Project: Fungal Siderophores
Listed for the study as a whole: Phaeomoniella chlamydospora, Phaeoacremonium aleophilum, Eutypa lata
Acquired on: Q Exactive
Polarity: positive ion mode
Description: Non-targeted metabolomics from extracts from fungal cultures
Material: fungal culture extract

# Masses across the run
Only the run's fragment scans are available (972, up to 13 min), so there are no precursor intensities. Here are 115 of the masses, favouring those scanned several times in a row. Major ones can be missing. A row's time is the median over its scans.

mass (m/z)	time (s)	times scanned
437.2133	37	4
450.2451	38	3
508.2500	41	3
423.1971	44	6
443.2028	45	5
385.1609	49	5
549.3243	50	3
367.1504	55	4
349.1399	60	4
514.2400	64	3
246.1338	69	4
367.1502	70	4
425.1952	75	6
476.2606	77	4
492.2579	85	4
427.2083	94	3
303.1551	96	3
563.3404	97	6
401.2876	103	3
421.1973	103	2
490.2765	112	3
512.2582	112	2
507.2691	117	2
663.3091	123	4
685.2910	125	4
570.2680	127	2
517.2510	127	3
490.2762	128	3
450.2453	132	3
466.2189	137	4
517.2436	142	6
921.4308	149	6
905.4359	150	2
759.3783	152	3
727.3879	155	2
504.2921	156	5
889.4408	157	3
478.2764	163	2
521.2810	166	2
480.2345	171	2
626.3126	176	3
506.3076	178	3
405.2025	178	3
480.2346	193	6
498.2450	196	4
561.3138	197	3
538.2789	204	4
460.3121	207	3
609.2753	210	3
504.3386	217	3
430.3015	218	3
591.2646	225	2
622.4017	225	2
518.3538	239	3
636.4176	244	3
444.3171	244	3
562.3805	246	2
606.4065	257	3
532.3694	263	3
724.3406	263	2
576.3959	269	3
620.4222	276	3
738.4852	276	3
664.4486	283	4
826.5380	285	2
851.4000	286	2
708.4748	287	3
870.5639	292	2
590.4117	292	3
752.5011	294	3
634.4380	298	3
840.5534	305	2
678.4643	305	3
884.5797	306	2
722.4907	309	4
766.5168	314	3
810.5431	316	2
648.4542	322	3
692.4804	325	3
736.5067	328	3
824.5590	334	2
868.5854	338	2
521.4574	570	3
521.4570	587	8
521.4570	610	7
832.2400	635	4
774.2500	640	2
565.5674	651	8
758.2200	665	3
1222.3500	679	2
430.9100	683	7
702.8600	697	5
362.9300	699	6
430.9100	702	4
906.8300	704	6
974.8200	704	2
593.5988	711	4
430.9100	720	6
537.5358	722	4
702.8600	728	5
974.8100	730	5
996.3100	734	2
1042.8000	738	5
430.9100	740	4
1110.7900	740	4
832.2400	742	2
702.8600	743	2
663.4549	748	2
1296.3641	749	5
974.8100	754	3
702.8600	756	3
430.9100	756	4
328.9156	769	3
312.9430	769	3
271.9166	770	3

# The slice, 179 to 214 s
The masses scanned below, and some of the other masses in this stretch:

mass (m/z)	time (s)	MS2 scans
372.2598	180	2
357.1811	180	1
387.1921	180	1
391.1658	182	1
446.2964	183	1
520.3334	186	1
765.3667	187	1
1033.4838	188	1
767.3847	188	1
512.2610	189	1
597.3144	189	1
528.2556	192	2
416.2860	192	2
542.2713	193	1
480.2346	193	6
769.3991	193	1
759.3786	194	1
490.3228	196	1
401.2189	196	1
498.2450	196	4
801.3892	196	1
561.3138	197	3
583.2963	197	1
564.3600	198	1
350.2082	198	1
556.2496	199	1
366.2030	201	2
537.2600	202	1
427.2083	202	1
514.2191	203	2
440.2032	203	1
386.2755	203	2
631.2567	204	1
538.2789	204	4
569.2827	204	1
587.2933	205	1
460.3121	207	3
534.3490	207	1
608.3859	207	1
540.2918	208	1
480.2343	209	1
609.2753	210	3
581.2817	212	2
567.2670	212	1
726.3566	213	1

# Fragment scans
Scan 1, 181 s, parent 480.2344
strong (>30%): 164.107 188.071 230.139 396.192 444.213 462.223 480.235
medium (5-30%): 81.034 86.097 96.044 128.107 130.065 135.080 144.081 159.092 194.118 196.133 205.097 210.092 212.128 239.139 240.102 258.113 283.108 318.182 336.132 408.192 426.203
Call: Likely formula C23H33N3O8 ([M+H]+, ion C23H34N3O8+). Class: Carboxylic acids and derivatives.
Peak formulas, by exact mass:
- 81.034 C5H5O+
- 86.097 C5H12N+
- 96.044 C5H6NO+
- 128.107 C7H14NO+
- 130.065 C9H8N+
- 135.080 C9H11O+
- 144.081 C10H10N+
- 159.092 C10H11N2+
- 164.107 C10H14NO+
- 188.071 C11H10NO2+
- 194.118 C11H16NO2+
- 196.133 C11H18NO2+
- 205.097 C11H13N2O2+
- 210.092 C14H12NO+
- 212.128 C11H18NO3+
- 230.139 C11H20NO4+
- 239.139 C12H19N2O3+
- 240.102 C15H14NO2+
- 258.113 C15H16NO3+
- 318.182 C17H24N3O3+
- 396.192 C22H26N3O4+
- 408.192 C23H26N3O4+
- 426.203 C23H28N3O5+ (loss of 3 H2O)
- 444.213 C23H30N3O6+ (loss of 2 H2O)
- 462.223 C23H32N3O7+ (loss of H2O)
- 480.235 C23H34N3O8+ (precursor)
Chance of each structure for C23H33N3O8 [M+H]+:
- CC(C)CC(NCC(=O)C(O)C(O)C(O)CO)C(=O)NC(Cc1c[nH]c2ccccc12)C(=O)O (in silico) (12%)
- none of these (88%)

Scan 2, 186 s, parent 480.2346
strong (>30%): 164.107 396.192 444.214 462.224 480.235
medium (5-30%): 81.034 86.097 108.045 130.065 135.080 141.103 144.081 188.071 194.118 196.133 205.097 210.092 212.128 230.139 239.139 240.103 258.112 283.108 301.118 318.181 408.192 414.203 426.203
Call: Likely formula C23H33N3O8 ([M+H]+, ion C23H34N3O8+). Class: Carboxylic acids and derivatives.
Peak formulas, by exact mass:
- 81.034 C5H5O+
- 86.097 C5H12N+
- 108.045 C6H6NO+
- 130.065 C9H8N+
- 135.080 C9H11O+
- 141.103 C7H13N2O+
- 144.081 C10H10N+
- 164.107 C10H14NO+
- 188.071 C11H10NO2+
- 194.118 C11H16NO2+
- 196.133 C11H18NO2+
- 205.097 C11H13N2O2+
- 210.092 C14H12NO+
- 212.128 C11H18NO3+
- 230.139 C11H20NO4+
- 239.139 C12H19N2O3+
- 240.103 C15H14NO2+
- 258.112 C15H16NO3+
- 301.118 C16H17N2O4+
- 318.181 C17H24N3O3+
- 396.192 C22H26N3O4+
- 408.192 C23H26N3O4+
- 414.203 C22H28N3O5+
- 426.203 C23H28N3O5+ (loss of 3 H2O)
- 444.214 C23H30N3O6+ (loss of 2 H2O)
- 462.224 C23H32N3O7+ (loss of H2O)
- 480.235 C23H34N3O8+ (precursor)
Chance of each structure for C23H33N3O8 [M+H]+:
- CC(C)CC(NCC(=O)C(O)C(O)C(O)CO)C(=O)NC(Cc1c[nH]c2ccccc12)C(=O)O (in silico) (12%)
- none of these (88%)

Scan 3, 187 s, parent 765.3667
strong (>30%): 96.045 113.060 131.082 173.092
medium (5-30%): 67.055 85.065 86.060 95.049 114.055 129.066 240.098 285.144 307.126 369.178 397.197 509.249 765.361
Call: Likely formula C33H54N6O13 ([M+Na]+, ion C33H54N6NaO13+). Another ion of the same compound would help confirm this.
Peak formulas, by exact mass:
- 67.055 C5H7+
- 85.065 C5H9O+
- 86.060 C4H8NO+
- 95.049 C6H7O+
- 96.045 C5H6NO+
- 113.060 C6H9O2+
- 114.055 C5H8NO2+
- 129.066 C5H9N2O2+
- 131.082 C5H11N2O2+
- 765.361 C33H54N6NaO13+ (precursor)

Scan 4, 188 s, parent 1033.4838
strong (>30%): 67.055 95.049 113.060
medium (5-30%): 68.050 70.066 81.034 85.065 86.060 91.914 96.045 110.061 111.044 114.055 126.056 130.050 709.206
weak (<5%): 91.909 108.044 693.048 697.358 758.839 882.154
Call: Small ions: 114.055 C5H8NO2+, 86.060 C4H8NO+, 70.066 C4H8N+, 68.050 C4H6N+, 67.055 C5H7+.

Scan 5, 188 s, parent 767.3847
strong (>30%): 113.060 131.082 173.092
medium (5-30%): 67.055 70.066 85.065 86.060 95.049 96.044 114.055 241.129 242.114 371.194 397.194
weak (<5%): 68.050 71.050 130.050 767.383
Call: Likely formula C33H56N6O13 ([M+Na]+, ion C33H56N6NaO13+). Another ion of the same compound would help confirm this.
Peak formulas, by exact mass:
- 67.055 C5H7+
- 68.050 C4H6N+
- 70.066 C4H8N+
- 71.050 C4H7O+
- 85.065 C5H9O+
- 86.060 C4H8NO+
- 95.049 C6H7O+
- 96.044 C5H6NO+
- 113.060 C6H9O2+
- 114.055 C5H8NO2+
- 130.050 C5H8NO3+
- 131.082 C5H11N2O2+
- 767.383 C33H56N6NaO13+ (precursor)

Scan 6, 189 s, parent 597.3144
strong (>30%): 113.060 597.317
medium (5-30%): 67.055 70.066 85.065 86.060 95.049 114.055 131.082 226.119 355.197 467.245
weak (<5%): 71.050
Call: Small ions: 114.055 C5H8NO2+, 86.060 C4H8NO+, 70.066 C4H8N+, 67.055 C5H7+.

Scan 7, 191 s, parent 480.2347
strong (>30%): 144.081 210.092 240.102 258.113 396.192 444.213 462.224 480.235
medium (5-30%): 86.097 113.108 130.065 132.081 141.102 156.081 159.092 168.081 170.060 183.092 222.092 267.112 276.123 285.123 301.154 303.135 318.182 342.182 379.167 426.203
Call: Likely formula C23H33N3O8 ([M+H]+, ion C23H34N3O8+). Class: Carboxylic acids and derivatives.
Peak formulas, by exact mass:
- 86.097 C5H12N+
- 113.108 C6H13N2+
- 130.065 C9H8N+
- 132.081 C9H10N+
- 141.102 C7H13N2O+
- 144.081 C10H10N+
- 156.081 C11H10N+
- 159.092 C10H11N2+
- 168.081 C12H10N+
- 170.060 C11H8NO+
- 183.092 C12H11N2+
- 210.092 C14H12NO+
- 222.092 C15H12NO+
- 240.102 C15H14NO2+
- 258.113 C15H16NO3+
- 276.123 C15H18NO4+
- 285.123 C16H17N2O3+
- 301.154 C17H21N2O3+
- 303.135 C16H19N2O4+
- 318.182 C17H24N3O3+
- 342.182 C19H24N3O3+
- 379.167 C22H23N2O4+
- 396.192 C22H26N3O4+
- 426.203 C23H28N3O5+ (loss of 3 H2O)
- 444.213 C23H30N3O6+ (loss of 2 H2O)
- 462.224 C23H32N3O7+ (loss of H2O)
- 480.235 C23H34N3O8+ (precursor)

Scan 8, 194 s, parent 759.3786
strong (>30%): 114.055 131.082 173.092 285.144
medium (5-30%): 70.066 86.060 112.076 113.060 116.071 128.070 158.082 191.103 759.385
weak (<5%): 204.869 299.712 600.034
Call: Likely formula C33H54N6O14 ([M+H]+, ion C33H55N6O14+). Class: Carboxylic acids and derivatives. This scan alone may not settle the call.
Peak formulas, by exact mass:
- 70.066 C4H8N+
- 86.060 C4H8NO+
- 112.076 C6H10NO+
- 113.060 C6H9O2+
- 114.055 C5H8NO2+
- 116.071 C5H10NO2+
- 128.070 C6H10NO2+
- 131.082 C5H11N2O2+
- 158.082 C7H12NO3+
- 173.092 C7H13N2O3+
- 759.385 C33H55N6O14+ (precursor)

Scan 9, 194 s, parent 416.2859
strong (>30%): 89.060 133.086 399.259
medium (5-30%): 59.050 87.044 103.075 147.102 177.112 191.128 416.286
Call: Likely formula C18H38O9 ([M+NH4]+, ion C18H42NO9+). Class: Organooxygen compounds.
Peak formulas, by exact mass:
- 59.050 C3H7O+
- 87.044 C4H7O2+
- 89.060 C4H9O2+
- 103.075 C5H11O2+
- 133.086 C6H13O3+
- 147.102 C7H15O3+
- 177.112 C8H17O4+
- 191.128 C9H19O4+
- 399.259 C18H39O9+ (loss of NH3)
- 416.286 C18H42NO9+ (precursor)
Chance of each structure for C18H38O9 [M+NH4]+:
- CC(O)COC(C)COCCOCCOCCOCCOCCOCCO (in silico) (13%)
- COCCOCCOCCOCCOCCOCCOCCOCCCO (5%)
- COCCOCCOCCOCCOCCOCCOCCOCCOC (5%)
- CC(CO)OCC(C)OCCOCCOCCOCCOCCOCCO (in silico) (3%)
- none of these (74%)

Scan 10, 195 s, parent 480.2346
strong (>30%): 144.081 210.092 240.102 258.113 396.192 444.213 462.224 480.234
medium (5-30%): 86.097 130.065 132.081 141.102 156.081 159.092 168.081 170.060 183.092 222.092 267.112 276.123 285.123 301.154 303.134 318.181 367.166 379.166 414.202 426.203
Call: Likely formula C23H33N3O8 ([M+H]+, ion C23H34N3O8+). Class: Carboxylic acids and derivatives.
Peak formulas, by exact mass:
- 86.097 C5H12N+
- 130.065 C9H8N+
- 132.081 C9H10N+
- 141.102 C7H13N2O+
- 144.081 C10H10N+
- 156.081 C11H10N+
- 159.092 C10H11N2+
- 168.081 C12H10N+
- 170.060 C11H8NO+
- 183.092 C12H11N2+
- 210.092 C14H12NO+
- 222.092 C15H12NO+
- 240.102 C15H14NO2+
- 258.113 C15H16NO3+
- 276.123 C15H18NO4+
- 285.123 C16H17N2O3+
- 301.154 C17H21N2O3+
- 303.134 C16H19N2O4+
- 318.181 C17H24N3O3+
- 367.166 C21H23N2O4+
- 379.166 C22H23N2O4+
- 396.192 C22H26N3O4+
- 414.202 C22H28N3O5+
- 426.203 C23H28N3O5+ (loss of 3 H2O)
- 444.213 C23H30N3O6+ (loss of 2 H2O)
- 462.224 C23H32N3O7+ (loss of H2O)
- 480.234 C23H34N3O8+ (precursor)

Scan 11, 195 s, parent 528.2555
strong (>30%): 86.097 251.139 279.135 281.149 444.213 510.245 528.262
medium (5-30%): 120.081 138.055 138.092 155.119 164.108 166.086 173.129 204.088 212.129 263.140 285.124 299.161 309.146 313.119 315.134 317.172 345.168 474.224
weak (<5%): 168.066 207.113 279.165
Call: Likely formula C24H37N3O10 ([M+H]+, ion C24H38N3O10+).
Peak formulas, by exact mass:
- 86.097 C5H12N+
- 120.081 C8H10N+
- 138.055 C7H8NO2+
- 138.092 C8H12NO+
- 155.119 C8H15N2O+
- 164.108 C10H14NO+
- 166.086 C9H12NO2+
- 168.066 C8H10NO3+
- 173.129 C8H17N2O2+
- 204.088 C8H14NO5+
- 207.113 C11H15N2O2+
- 212.129 C11H18NO3+
- 251.139 C13H19N2O3+
- 263.140 C14H19N2O3+
- 279.135 C14H19N2O4+
- 281.149 C14H21N2O4+
- 285.124 C16H17N2O3+
- 299.161 C14H23N2O5+
- 309.146 C15H21N2O5+
- 444.213 C23H30N3O6+
- 474.224 C24H32N3O7+ (loss of 3 H2O)
- 510.245 C24H36N3O9+ (loss of H2O)
- 528.262 C24H38N3O10+ (precursor)

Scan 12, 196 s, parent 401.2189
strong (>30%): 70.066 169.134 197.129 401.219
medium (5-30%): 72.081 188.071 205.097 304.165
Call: Tentatively CC(C)C(NC(=O)C1CCCN1)C(=O)NC(Cc1c[nH]c2ccccc12)C(=O)O or a related isomer (C21H28N4O4, [M+H]+). Class: Carboxylic acids and derivatives.
Peak formulas, by exact mass:
- 70.066 C4H8N+
- 72.081 C4H10N+
- 169.134 C9H17N2O+
- 188.071 C11H10NO2+
- 197.129 C10H17N2O2+
- 205.097 C11H13N2O2+
- 304.165 C16H22N3O3+ (loss of C5H7NO)
- 401.219 C21H29N4O4+ (precursor)

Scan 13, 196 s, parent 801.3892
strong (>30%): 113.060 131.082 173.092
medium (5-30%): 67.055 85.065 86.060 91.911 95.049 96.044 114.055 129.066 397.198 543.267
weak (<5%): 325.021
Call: Small ions: 114.055 C5H8NO2+, 86.060 C4H8NO+, 67.055 C5H7+.

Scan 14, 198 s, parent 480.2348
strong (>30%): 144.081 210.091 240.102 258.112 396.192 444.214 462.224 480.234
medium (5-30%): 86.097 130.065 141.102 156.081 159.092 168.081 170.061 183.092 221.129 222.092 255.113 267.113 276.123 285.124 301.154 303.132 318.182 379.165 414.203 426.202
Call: Likely formula C23H33N3O8 ([M+H]+, ion C23H34N3O8+). Class: Carboxylic acids and derivatives.
Peak formulas, by exact mass:
- 86.097 C5H12N+
- 130.065 C9H8N+
- 141.102 C7H13N2O+
- 144.081 C10H10N+
- 156.081 C11H10N+
- 159.092 C10H11N2+
- 168.081 C12H10N+
- 170.061 C11H8NO+
- 183.092 C12H11N2+
- 210.091 C14H12NO+
- 221.129 C12H17N2O2+
- 222.092 C15H12NO+
- 240.102 C15H14NO2+
- 255.113 C15H15N2O2+
- 258.112 C15H16NO3+
- 276.123 C15H18NO4+
- 285.124 C16H17N2O3+
- 301.154 C17H21N2O3+
- 318.182 C17H24N3O3+
- 379.165 C22H23N2O4+
- 396.192 C22H26N3O4+
- 414.203 C22H28N3O5+
- 426.202 C23H28N3O5+ (loss of 3 H2O)
- 444.214 C23H30N3O6+ (loss of 2 H2O)
- 462.224 C23H32N3O7+ (loss of H2O)
- 480.234 C23H34N3O8+ (precursor)

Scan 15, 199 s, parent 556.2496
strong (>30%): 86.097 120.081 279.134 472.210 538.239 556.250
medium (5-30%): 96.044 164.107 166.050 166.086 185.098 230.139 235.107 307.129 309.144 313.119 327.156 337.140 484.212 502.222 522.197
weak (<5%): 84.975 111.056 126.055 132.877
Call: Neutral losses: H2O to 538.239, 3 H2O to 502.222. Small ions: 86.097 C5H12N+. Often a marker: 86.097 (leucine or isoleucine immonium); isomers are possible. Tentative formulas, best first: C28H39NNaO9+ 0.48.

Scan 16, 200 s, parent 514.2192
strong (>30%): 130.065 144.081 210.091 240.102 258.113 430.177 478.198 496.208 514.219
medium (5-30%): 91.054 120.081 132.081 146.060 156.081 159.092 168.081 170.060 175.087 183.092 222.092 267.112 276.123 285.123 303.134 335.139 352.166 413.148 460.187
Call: Likely formula C26H31N3O8 ([M+H]+, ion C26H32N3O8+). Class: Carboxylic acids and derivatives.
Peak formulas, by exact mass:
- 91.054 C7H7+
- 120.081 C8H10N+
- 130.065 C9H8N+
- 132.081 C9H10N+
- 144.081 C10H10N+
- 146.060 C9H8NO+
- 156.081 C11H10N+
- 159.092 C10H11N2+
- 168.081 C12H10N+
- 170.060 C11H8NO+
- 175.087 C10H11N2O+
- 183.092 C12H11N2+
- 210.091 C14H12NO+
- 222.092 C15H12NO+
- 240.102 C15H14NO2+
- 258.113 C15H16NO3+
- 267.112 C16H15N2O2+
- 276.123 C15H18NO4+
- 285.123 C16H17N2O3+
- 303.134 C16H19N2O4+
- 335.139 C20H19N2O3+
- 352.166 C20H22N3O3+
- 413.148 C25H21N2O4+
- 430.177 C25H24N3O4+
- 460.187 C26H26N3O5+ (loss of 3 H2O)
- 478.198 C26H28N3O6+ (loss of 2 H2O)
- 496.208 C26H30N3O7+ (loss of H2O)
- 514.219 C26H32N3O8+ (precursor)

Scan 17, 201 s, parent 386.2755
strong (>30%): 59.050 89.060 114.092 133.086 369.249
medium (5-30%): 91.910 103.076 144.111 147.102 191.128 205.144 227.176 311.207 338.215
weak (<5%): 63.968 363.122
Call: Ion formula C17H40NO8+; adduct and structure open. Class: Organooxygen compounds.
Peak formulas, by exact mass:
- 59.050 C3H7O+
- 89.060 C4H9O2+
- 103.076 C5H11O2+
- 133.086 C6H13O3+
- 147.102 C7H15O3+
- 191.128 C9H19O4+
- 205.144 C10H21O4+
- 311.207 C14H31O7+ (loss of C3H9NO)
- 338.215 C15H32NO7+
- 369.249 C17H37O8+ (loss of NH3)

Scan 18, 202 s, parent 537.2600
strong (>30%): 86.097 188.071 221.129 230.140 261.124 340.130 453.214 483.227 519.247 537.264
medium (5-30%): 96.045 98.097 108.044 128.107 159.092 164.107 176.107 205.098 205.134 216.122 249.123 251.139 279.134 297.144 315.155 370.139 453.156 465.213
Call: Neutral losses: 3 H2O to 483.227. Small ions: 98.097 C6H12N+, 86.097 C5H12N+. Often a marker: 86.097 (leucine or isoleucine immonium); isomers are possible. Tentative formulas, best first: C30H37N2O7+ 0.30.

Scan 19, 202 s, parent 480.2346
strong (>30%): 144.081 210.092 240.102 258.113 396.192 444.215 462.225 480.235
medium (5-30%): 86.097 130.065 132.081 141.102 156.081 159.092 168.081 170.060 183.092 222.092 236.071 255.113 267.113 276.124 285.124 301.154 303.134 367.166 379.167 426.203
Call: Likely formula C23H33N3O8 ([M+H]+, ion C23H34N3O8+). Class: Carboxylic acids and derivatives.
Peak formulas, by exact mass:
- 86.097 C5H12N+
- 130.065 C9H8N+
- 132.081 C9H10N+
- 141.102 C7H13N2O+
- 144.081 C10H10N+
- 156.081 C11H10N+
- 159.092 C10H11N2+
- 168.081 C12H10N+
- 170.060 C11H8NO+
- 183.092 C12H11N2+
- 210.092 C14H12NO+
- 222.092 C15H12NO+
- 236.071 C15H10NO2+
- 240.102 C15H14NO2+
- 255.113 C15H15N2O2+
- 258.113 C15H16NO3+
- 276.124 C15H18NO4+
- 285.124 C16H17N2O3+
- 301.154 C17H21N2O3+
- 303.134 C16H19N2O4+
- 367.166 C21H23N2O4+
- 379.167 C22H23N2O4+
- 396.192 C22H26N3O4+
- 426.203 C23H28N3O5+ (loss of 3 H2O)
- 444.215 C23H30N3O6+ (loss of 2 H2O)
- 462.225 C23H32N3O7+ (loss of H2O)
- 480.235 C23H34N3O8+ (precursor)

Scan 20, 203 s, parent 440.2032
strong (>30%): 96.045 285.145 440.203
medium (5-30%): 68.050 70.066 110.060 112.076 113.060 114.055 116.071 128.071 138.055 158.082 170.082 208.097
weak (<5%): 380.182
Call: Small ions: 116.071 C5H10NO2+, 114.055 C5H8NO2+, 70.066 C4H8N+, 68.050 C4H6N+. Tentative formulas, best first: C20H30N3O8+ 0.09.

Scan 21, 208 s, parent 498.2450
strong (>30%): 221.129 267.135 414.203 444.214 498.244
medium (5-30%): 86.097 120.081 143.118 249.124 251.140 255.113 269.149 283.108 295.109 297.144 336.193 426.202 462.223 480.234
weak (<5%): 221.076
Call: Ion formula probably C23H36N3O9+. Another ion of the same compound would help confirm this.
Peak formulas, by exact mass:
- 86.097 C5H12N+
- 120.081 C8H10N+
- 143.118 C7H15N2O+
- 221.076 C7H13N2O6+
- 221.129 C12H17N2O2+
- 249.124 C13H17N2O3+
- 251.140 C13H19N2O3+
- 255.113 C15H15N2O2+
- 267.135 C13H19N2O4+
- 269.149 C13H21N2O4+
- 297.144 C14H21N2O5+
- 336.193 C17H26N3O4+
- 414.203 C22H28N3O5+
- 426.202 C23H28N3O5+
- 444.214 C23H30N3O6+ (loss of 3 H2O)
- 462.223 C23H32N3O7+ (loss of 2 H2O)
- 480.234 C23H34N3O8+ (loss of H2O)
- 498.244 C23H36N3O9+ (precursor)

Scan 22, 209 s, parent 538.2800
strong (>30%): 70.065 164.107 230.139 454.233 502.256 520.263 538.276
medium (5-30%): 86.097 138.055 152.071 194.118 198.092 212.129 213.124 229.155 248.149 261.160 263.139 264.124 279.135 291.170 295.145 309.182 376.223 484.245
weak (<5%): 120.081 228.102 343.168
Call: Likely formula C26H39N3O9 ([M+H]+, ion C26H40N3O9+). Class: Carboxylic acids and derivatives. This scan alone may not settle the call.
Peak formulas, by exact mass:
- 70.065 C4H8N+
- 86.097 C5H12N+
- 120.081 C8H10N+
- 138.055 C7H8NO2+
- 152.071 C8H10NO2+
- 164.107 C10H14NO+
- 194.118 C11H16NO2+
- 198.092 C13H12NO+
- 212.129 C11H18NO3+
- 213.124 C10H17N2O3+
- 228.102 C14H14NO2+
- 229.155 C11H21N2O3+
- 230.139 C11H20NO4+
- 248.149 C11H22NO5+
- 261.160 C15H21N2O2+
- 263.139 C14H19N2O3+
- 264.124 C14H18NO4+
- 279.135 C14H19N2O4+
- 291.170 C16H23N2O3+
- 295.145 C18H19N2O2+
- 309.182 C16H25N2O4+
- 376.223 C20H30N3O4+
- 454.233 C25H32N3O5+
- 484.245 C26H34N3O6+ (loss of 3 H2O)
- 502.256 C26H36N3O7+ (loss of 2 H2O)
- 520.263 C26H38N3O8+ (loss of H2O)
- 538.276 C26H40N3O9+ (precursor)
Chance of each structure for C26H39N3O9 [M+H]+:
- CCC(C)C(NC(=O)C1CCCN1C(=O)C(Cc1ccccc1)NCC(=O)C(O)C(O)C(O)CO)C(=O)O (in silico) (7%)
- CC(C)CC(NC(=O)C1CCCN1C(=O)C(Cc1ccccc1)NCC(=O)C(O)C(O)C(O)CO)C(=O)O (in silico) (6%)
- none of these (87%)

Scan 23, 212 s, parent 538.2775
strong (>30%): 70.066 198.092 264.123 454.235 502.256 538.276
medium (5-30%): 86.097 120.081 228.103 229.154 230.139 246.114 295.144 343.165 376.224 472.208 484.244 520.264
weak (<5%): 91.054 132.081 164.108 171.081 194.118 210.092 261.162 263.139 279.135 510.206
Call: Likely formula C26H39N3O9 ([M+H]+, ion C26H40N3O9+). Class: Carboxylic acids and derivatives.
Peak formulas, by exact mass:
- 70.066 C4H8N+
- 86.097 C5H12N+
- 91.054 C7H7+
- 120.081 C8H10N+
- 132.081 C9H10N+
- 164.108 C10H14NO+
- 171.081 C12H11O+
- 194.118 C11H16NO2+
- 198.092 C13H12NO+
- 210.092 C14H12NO+
- 228.103 C14H14NO2+
- 229.154 C11H21N2O3+
- 230.139 C11H20NO4+
- 246.114 C14H16NO3+
- 263.139 C14H19N2O3+
- 264.123 C14H18NO4+
- 279.135 C14H19N2O4+
- 295.144 C18H19N2O2+
- 343.165 C19H23N2O4+
- 376.224 C20H30N3O4+
- 454.235 C25H32N3O5+
- 472.208 C24H30N3O7+
- 484.244 C26H34N3O6+ (loss of 3 H2O)
- 502.256 C26H36N3O7+ (loss of 2 H2O)
- 520.264 C26H38N3O8+ (loss of H2O)
- 538.276 C26H40N3O9+ (precursor)
Chance of each structure for C26H39N3O9 [M+H]+:
- CCC(C)C(NC(=O)C1CCCN1C(=O)C(Cc1ccccc1)NCC(=O)C(O)C(O)C(O)CO)C(=O)O (in silico) (9%)
- CC(C)CC(NC(=O)C1CCCN1C(=O)C(Cc1ccccc1)NCC(=O)C(O)C(O)C(O)CO)C(=O)O (in silico) (7%)
- none of these (84%)

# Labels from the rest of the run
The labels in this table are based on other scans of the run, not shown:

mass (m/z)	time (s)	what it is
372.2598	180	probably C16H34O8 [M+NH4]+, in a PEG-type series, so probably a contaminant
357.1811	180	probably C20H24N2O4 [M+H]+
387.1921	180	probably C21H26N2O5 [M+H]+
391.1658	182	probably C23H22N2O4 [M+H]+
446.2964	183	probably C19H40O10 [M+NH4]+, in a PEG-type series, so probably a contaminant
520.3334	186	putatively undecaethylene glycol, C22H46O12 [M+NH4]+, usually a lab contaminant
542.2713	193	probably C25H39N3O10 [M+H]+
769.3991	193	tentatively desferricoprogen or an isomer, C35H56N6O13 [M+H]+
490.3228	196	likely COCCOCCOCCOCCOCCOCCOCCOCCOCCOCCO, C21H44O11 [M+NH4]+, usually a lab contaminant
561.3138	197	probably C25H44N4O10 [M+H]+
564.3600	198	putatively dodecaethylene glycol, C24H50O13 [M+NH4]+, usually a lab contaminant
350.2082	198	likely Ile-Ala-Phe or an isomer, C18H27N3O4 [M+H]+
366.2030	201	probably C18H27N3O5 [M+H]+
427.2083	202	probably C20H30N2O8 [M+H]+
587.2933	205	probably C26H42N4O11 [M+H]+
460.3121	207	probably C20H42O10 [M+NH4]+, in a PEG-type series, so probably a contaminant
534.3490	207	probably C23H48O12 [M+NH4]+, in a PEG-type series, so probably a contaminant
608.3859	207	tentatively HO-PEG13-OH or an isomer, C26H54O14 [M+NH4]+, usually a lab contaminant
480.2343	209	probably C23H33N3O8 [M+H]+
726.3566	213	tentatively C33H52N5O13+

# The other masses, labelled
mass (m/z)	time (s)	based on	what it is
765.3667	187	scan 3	probably C33H54N6O13 [M+Na]+
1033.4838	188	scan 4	not assigned
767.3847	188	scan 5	probably C33H56N6O13 [M+Na]+
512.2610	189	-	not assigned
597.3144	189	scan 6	not assigned
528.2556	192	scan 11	probably C24H37N3O10 [M+H]+
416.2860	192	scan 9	probably C18H38O9 [M+NH4]+, in a PEG-type series, so probably a contaminant
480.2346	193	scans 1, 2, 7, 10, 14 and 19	probably C23H33N3O8 [M+H]+
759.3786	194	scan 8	probably C33H54N6O14 [M+H]+
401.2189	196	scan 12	tentatively CC(C)C(NC(=O)C1CCCN1)C(=O)NC(Cc1c[nH]c2ccccc12)C(=O)O or an isomer, C21H28N4O4 [M+H]+
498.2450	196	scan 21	tentatively C23H36N3O9+
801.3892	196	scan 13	not assigned
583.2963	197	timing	probably [M+Na]+ of the molecule that gives 561.3138 (C25H44N4O10)
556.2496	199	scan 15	not assigned
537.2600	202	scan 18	not assigned
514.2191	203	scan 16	probably C26H31N3O8 [M+H]+
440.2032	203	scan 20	not assigned
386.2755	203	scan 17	C17H40NO8+, in a PEG-type series, so probably a contaminant
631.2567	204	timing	probably [M+2Na-H]+ of the molecule that gives 587.2933 (C26H42N4O11)
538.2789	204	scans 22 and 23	probably C26H39N3O9 [M+H]+
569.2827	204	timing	probably [M+H-H2O]+ of the molecule that gives 587.2933 (C26H42N4O11)
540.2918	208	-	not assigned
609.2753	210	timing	probably [M+Na]+ of the molecule that gives 587.2933 (C26H42N4O11)
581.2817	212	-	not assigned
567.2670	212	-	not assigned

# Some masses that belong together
- At 197 s, 2 masses probably come from one molecule, C25H44N4O10: 561.3138 [M+H]+ and 583.2963 [M+Na]+.
- At 205 s, 4 masses probably come from one molecule, C26H42N4O11: 587.2933 [M+H]+, 609.2753 [M+Na]+, 569.2827 [M+H-H2O]+ and 631.2567 [M+2Na-H]+.